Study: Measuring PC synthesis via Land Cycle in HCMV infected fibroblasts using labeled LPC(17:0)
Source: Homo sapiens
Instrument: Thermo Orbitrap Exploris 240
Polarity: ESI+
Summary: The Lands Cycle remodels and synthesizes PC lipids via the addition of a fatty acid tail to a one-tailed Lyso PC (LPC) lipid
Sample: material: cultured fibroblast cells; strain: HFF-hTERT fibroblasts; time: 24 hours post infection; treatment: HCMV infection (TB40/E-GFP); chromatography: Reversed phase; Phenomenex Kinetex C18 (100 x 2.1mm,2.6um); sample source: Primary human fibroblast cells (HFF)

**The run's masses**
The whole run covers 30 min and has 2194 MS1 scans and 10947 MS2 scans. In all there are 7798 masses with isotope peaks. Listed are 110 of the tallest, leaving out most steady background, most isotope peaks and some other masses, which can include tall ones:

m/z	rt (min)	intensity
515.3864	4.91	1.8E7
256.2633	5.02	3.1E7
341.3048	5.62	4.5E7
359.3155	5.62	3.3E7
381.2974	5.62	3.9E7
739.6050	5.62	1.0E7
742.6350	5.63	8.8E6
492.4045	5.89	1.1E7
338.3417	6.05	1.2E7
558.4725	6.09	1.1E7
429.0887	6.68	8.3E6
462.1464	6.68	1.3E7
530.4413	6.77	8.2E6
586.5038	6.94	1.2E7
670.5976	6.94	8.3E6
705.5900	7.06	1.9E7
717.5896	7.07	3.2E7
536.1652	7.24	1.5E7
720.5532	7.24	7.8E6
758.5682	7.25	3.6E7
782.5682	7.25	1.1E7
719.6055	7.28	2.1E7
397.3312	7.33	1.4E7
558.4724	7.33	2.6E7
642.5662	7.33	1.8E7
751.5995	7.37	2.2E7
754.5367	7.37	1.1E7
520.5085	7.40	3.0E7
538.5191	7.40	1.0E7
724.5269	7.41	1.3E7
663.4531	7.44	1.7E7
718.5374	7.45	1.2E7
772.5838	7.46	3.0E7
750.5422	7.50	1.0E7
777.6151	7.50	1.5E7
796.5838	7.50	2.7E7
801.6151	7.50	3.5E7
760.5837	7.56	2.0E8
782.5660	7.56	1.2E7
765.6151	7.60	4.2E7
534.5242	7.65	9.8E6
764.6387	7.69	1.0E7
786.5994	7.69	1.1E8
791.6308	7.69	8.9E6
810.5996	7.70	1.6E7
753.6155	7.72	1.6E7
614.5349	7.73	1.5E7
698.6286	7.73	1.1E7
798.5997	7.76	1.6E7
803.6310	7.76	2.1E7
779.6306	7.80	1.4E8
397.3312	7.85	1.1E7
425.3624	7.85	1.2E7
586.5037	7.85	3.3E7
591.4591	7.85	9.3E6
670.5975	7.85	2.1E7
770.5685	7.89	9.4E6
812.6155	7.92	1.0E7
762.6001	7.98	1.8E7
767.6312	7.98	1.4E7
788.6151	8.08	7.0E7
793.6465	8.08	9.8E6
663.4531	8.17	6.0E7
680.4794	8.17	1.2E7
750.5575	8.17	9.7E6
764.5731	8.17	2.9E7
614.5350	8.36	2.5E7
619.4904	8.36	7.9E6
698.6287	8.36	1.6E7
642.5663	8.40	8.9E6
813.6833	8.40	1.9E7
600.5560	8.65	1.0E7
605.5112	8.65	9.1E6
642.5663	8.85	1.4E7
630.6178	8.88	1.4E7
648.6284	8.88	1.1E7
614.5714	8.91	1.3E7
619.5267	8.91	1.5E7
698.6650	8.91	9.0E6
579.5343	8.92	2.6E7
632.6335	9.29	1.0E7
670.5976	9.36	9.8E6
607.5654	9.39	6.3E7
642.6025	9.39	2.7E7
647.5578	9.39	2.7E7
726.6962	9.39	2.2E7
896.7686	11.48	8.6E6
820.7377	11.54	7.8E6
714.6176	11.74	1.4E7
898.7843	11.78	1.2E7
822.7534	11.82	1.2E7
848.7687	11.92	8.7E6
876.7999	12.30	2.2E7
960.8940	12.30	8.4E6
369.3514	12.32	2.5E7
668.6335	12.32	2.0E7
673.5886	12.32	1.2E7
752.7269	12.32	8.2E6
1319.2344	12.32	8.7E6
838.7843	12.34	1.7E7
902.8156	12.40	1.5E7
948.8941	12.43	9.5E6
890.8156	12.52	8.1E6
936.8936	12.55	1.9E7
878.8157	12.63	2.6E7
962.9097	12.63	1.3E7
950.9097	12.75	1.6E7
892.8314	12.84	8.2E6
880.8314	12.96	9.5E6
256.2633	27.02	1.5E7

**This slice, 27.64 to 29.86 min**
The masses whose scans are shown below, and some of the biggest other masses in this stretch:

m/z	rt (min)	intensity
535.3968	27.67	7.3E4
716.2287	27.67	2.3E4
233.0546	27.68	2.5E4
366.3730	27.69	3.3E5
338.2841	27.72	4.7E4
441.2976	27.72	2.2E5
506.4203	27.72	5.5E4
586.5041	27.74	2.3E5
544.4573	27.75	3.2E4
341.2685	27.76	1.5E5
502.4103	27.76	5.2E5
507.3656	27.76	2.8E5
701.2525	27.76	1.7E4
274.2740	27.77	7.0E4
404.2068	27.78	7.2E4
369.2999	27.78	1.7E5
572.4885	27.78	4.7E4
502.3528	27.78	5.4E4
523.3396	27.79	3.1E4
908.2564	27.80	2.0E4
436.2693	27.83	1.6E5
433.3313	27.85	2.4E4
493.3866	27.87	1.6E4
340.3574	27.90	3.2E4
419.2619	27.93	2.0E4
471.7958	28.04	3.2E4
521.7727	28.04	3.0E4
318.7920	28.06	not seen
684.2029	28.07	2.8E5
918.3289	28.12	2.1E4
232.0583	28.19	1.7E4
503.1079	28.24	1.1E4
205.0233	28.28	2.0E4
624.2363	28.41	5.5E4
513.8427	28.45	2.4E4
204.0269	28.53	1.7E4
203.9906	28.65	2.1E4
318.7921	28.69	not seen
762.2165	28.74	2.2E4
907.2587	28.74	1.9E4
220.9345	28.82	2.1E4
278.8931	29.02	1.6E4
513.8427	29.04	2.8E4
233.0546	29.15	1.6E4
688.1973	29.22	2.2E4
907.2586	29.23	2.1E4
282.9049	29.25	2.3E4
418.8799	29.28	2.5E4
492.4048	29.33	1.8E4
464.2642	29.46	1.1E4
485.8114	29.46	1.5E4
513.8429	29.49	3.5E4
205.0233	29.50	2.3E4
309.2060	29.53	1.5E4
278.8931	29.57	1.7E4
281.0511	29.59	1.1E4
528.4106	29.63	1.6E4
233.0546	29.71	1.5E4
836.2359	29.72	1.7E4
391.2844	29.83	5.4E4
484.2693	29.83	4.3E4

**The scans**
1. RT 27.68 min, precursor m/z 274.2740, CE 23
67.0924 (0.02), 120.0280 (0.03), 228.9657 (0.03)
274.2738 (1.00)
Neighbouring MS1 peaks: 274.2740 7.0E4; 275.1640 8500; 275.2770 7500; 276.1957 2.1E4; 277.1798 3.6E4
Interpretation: Tentative composition C16H36NO2+.

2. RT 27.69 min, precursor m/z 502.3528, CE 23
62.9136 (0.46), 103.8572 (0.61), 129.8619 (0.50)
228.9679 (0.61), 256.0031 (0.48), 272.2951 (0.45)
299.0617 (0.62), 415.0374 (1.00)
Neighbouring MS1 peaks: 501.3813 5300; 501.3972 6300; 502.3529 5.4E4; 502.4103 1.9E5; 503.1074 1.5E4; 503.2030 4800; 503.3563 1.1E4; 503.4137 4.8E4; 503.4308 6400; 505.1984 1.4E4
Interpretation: Reads as siloxane background ion. This scan alone may not settle the call. Estimated probability 0.93. The spectrum may be mixed.

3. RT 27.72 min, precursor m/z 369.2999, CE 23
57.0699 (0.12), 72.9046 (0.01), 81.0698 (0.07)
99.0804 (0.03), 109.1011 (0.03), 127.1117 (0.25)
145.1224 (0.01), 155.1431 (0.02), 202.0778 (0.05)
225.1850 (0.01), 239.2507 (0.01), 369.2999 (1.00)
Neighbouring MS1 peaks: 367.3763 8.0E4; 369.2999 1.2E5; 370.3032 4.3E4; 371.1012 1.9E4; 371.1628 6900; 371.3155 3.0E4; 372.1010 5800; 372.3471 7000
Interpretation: Tentative composition C22H41O4+.
Peaks: 57.0699 C4H9+ | 81.0698 C6H9+ | 99.0804 C6H11O+ | 109.1011 C8H13+ | 127.1117 C8H15O+ | 145.1224 C8H17O2+ | 155.1431 C10H19O+ | 225.1850 C14H25O2+ | 369.2999 precursor

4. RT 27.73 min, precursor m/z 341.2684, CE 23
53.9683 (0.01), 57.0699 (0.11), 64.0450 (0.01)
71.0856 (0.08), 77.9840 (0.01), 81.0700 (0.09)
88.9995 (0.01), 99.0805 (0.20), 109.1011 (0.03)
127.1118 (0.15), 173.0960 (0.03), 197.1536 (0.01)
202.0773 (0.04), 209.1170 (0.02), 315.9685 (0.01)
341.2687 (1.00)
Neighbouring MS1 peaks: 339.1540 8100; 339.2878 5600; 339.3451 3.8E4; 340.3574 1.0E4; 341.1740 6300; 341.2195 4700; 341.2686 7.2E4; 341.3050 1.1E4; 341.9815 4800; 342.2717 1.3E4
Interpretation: Ion formula C20H37O4+; adduct and structure open. Estimated probability 0.98.
Peaks: 57.0699 C4H9+ | 71.0856 C5H11+ | 81.0700 C6H9+ | 99.0805 C6H11O+ | 109.1011 C8H13+ | 127.1118 C8H15O+ | 173.0960 C12H13O+ | 197.1536 C12H21O2+ | 341.2687 precursor

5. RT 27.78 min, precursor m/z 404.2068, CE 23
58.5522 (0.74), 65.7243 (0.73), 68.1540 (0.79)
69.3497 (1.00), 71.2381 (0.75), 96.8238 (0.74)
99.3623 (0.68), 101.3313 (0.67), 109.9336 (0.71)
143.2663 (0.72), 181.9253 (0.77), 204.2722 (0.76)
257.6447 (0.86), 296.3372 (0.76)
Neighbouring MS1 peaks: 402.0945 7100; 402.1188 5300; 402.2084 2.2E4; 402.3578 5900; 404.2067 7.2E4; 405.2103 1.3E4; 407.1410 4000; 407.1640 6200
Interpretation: Tentative composition C22H30NO6+. This scan alone may not settle the call. Some main peaks are unassigned, so the spectrum may be mixed.

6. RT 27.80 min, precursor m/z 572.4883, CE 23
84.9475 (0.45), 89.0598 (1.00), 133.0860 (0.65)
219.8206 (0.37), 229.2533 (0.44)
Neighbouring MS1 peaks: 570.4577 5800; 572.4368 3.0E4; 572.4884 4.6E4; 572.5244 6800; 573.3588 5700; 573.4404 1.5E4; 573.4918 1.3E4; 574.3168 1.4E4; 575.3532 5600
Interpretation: Ion formula C33H66NO6+; adduct and structure open. Estimated probability 0.92.
Peaks: 229.2533 C15H33O+

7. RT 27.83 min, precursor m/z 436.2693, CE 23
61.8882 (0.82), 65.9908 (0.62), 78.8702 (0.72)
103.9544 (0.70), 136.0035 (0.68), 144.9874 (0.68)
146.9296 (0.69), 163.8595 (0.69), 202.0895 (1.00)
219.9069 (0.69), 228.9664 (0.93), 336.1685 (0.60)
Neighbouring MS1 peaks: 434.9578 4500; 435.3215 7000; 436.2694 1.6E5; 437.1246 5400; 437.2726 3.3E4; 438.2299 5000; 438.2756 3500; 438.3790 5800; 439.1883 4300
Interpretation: Tentative composition C24H38NO6+. This scan alone may not settle the call. Some main peaks are unassigned, so the spectrum may be mixed.

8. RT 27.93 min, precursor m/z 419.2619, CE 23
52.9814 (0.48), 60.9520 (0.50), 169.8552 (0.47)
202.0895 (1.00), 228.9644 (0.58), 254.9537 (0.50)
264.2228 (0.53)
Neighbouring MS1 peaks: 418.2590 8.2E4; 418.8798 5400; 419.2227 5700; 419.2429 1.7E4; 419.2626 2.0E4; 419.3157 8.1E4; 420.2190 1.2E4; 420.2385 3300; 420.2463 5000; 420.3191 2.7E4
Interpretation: Tentative composition C24H36NO5+. What was isolated is the M+1 isotope of that ion. The spectrum may be mixed.

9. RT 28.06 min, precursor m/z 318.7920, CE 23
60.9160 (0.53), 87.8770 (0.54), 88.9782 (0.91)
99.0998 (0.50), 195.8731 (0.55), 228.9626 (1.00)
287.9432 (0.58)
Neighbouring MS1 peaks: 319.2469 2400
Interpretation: Reads as inorganic or metal-containing ion. Estimated probability 0.65.

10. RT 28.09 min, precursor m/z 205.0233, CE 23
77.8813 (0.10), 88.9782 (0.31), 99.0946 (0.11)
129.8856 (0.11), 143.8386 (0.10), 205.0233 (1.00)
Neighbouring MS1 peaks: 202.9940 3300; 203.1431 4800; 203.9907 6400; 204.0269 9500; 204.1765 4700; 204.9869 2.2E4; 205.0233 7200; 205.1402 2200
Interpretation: Reads as inorganic or metal-containing ion. Estimated probability 0.65. The spectrum may be mixed.

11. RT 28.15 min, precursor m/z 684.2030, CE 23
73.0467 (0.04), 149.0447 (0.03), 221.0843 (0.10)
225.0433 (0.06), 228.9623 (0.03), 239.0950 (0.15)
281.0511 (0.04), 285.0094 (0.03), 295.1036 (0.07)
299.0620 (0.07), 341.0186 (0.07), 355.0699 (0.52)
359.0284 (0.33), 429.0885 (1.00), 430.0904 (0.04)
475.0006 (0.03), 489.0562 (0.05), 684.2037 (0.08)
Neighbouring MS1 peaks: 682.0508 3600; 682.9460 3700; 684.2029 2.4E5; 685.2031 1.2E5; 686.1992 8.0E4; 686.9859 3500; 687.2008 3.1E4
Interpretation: Reads as siloxane background ion. Estimated probability 0.95.

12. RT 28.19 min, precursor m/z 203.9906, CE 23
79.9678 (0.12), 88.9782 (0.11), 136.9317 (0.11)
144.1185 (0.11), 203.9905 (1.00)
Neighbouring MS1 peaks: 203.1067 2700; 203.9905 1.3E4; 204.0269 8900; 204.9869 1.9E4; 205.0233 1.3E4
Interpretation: Reads as inorganic or metal-containing ion. Estimated probability 0.65.

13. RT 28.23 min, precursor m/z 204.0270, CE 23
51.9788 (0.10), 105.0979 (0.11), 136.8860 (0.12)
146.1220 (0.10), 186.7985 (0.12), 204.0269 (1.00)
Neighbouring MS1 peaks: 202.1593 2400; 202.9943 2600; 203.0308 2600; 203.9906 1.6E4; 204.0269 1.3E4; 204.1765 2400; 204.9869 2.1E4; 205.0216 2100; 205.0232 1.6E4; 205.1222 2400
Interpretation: Reads as inorganic or metal-containing ion. Estimated probability 0.65. The spectrum may be mixed.

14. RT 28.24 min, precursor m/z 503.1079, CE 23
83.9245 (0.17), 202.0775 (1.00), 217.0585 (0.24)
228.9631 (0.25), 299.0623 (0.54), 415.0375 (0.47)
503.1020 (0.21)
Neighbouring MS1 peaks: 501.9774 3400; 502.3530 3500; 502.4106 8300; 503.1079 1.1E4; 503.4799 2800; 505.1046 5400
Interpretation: Reads as siloxane background ion. Estimated probability 0.95.

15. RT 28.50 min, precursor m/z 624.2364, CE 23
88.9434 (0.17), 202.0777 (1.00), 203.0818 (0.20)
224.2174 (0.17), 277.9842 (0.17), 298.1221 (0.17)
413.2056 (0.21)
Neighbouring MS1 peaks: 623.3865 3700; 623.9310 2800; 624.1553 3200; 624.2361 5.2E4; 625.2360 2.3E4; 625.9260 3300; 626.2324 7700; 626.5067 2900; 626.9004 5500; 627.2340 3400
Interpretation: Formula candidates: C32H38N3O8S+, score 0.15.

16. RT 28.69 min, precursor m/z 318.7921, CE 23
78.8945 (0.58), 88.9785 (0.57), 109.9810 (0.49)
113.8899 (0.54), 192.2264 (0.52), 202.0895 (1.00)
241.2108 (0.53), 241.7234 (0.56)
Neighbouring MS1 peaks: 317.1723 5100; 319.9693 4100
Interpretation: Reads as inorganic or metal-containing ion. Estimated probability 0.65.

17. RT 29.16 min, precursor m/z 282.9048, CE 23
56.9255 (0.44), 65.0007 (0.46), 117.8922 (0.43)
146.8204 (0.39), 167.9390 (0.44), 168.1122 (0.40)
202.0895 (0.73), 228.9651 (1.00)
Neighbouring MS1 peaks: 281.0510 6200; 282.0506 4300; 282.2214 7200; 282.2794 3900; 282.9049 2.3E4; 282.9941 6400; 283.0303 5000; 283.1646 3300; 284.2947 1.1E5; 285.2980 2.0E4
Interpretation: Reads as inorganic or metal-containing ion. Estimated probability 0.65. The spectrum may be mixed.

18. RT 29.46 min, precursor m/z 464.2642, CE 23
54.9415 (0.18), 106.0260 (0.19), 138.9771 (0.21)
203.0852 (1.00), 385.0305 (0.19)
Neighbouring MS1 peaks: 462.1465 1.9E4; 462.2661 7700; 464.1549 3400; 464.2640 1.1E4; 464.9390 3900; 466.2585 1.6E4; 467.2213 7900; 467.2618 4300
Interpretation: Formula candidates: C25H38NO7+, score 0.16.

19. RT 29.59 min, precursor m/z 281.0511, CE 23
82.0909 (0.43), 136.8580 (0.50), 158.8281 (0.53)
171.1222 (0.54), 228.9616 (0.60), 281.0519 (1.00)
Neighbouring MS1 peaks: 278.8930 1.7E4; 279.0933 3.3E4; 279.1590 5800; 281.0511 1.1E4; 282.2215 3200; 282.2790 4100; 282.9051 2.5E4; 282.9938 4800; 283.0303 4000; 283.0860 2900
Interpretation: Reads as inorganic or metal-containing ion. Estimated probability 0.65.

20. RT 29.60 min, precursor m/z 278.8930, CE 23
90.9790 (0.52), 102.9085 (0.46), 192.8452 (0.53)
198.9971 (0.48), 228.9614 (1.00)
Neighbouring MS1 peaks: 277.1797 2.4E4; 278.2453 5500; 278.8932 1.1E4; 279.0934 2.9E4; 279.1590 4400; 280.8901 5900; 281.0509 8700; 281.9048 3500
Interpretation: Reads as inorganic or metal-containing ion. Estimated probability 0.65. The spectrum may be mixed.

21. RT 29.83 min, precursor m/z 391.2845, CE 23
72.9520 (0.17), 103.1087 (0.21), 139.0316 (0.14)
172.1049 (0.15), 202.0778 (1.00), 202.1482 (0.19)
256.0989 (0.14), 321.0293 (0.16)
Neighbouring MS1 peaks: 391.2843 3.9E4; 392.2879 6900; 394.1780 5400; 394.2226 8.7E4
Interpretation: Formula candidates: C24H39O4+, score 0.10.

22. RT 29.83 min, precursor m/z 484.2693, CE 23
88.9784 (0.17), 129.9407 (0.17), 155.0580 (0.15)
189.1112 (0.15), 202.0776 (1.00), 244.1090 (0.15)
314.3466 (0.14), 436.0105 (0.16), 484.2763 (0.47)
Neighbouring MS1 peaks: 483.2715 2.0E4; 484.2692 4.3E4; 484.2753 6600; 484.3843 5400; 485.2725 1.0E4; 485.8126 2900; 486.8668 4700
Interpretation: Formula candidates: C20H44N3O6P2+, score 0.38.

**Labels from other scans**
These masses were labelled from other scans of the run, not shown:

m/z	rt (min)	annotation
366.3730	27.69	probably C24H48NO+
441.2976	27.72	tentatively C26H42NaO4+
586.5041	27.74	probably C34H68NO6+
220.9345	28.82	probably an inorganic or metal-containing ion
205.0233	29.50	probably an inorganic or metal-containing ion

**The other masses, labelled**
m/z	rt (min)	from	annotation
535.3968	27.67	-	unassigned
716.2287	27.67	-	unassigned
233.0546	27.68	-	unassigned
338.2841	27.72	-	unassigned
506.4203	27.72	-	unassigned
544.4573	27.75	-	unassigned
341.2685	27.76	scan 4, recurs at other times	C20H37O4+ (perhaps background, or a peak's tail)
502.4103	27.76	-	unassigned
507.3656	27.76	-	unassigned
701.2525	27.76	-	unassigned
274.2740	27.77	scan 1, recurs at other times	tentatively C16H36NO2+ (perhaps background, or a peak's tail)
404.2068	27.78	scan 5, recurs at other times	tentatively C22H30NO6+ (the spectrum may be mixed) (perhaps background, or a peak's tail)
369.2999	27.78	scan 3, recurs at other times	tentatively C22H41O4+ (perhaps background, or a peak's tail)
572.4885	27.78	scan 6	C33H66NO6+
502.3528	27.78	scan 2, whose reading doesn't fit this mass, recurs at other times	unassigned (perhaps background, or a peak's tail)
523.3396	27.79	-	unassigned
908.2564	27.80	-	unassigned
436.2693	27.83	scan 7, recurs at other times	tentatively C24H38NO6+ (the spectrum may be mixed) (perhaps background, or a peak's tail)
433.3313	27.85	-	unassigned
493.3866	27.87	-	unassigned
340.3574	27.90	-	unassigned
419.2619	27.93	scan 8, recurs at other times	perhaps an isotope peak of C24H36NO5+ (perhaps background, or a peak's tail)
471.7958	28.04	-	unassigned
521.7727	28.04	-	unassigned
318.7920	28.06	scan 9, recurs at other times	probably an inorganic or metal-containing ion (not in the survey scan, so doubtful) (perhaps background, or a peak's tail)
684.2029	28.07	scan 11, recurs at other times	probably a siloxane background ion (perhaps background, or a peak's tail)
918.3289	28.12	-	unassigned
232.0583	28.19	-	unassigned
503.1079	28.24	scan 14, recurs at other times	probably a siloxane background ion (perhaps background, or a peak's tail)
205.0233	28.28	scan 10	probably an inorganic or metal-containing ion
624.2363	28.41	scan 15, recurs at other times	unassigned (perhaps background, or a peak's tail)
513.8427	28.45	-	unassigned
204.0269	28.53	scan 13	probably an inorganic or metal-containing ion
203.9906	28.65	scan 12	probably an inorganic or metal-containing ion
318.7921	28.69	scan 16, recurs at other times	probably an inorganic or metal-containing ion (not in the survey scan, so doubtful) (perhaps background, or a peak's tail)
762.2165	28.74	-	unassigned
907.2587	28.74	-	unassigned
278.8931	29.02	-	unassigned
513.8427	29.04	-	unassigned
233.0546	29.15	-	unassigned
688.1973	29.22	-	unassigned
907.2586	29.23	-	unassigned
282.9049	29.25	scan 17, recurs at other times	probably an inorganic or metal-containing ion (perhaps background, or a peak's tail)
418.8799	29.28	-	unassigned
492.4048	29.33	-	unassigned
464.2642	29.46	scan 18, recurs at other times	unassigned (perhaps background, or a peak's tail)
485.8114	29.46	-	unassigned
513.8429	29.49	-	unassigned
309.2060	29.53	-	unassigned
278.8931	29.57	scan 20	probably an inorganic or metal-containing ion
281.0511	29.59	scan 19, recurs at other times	probably an inorganic or metal-containing ion (perhaps background, or a peak's tail)
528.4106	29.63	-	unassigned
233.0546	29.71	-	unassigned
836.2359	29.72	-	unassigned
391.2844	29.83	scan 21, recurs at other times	unassigned (perhaps background, or a peak's tail)
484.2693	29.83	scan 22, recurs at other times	unassigned (perhaps background, or a peak's tail)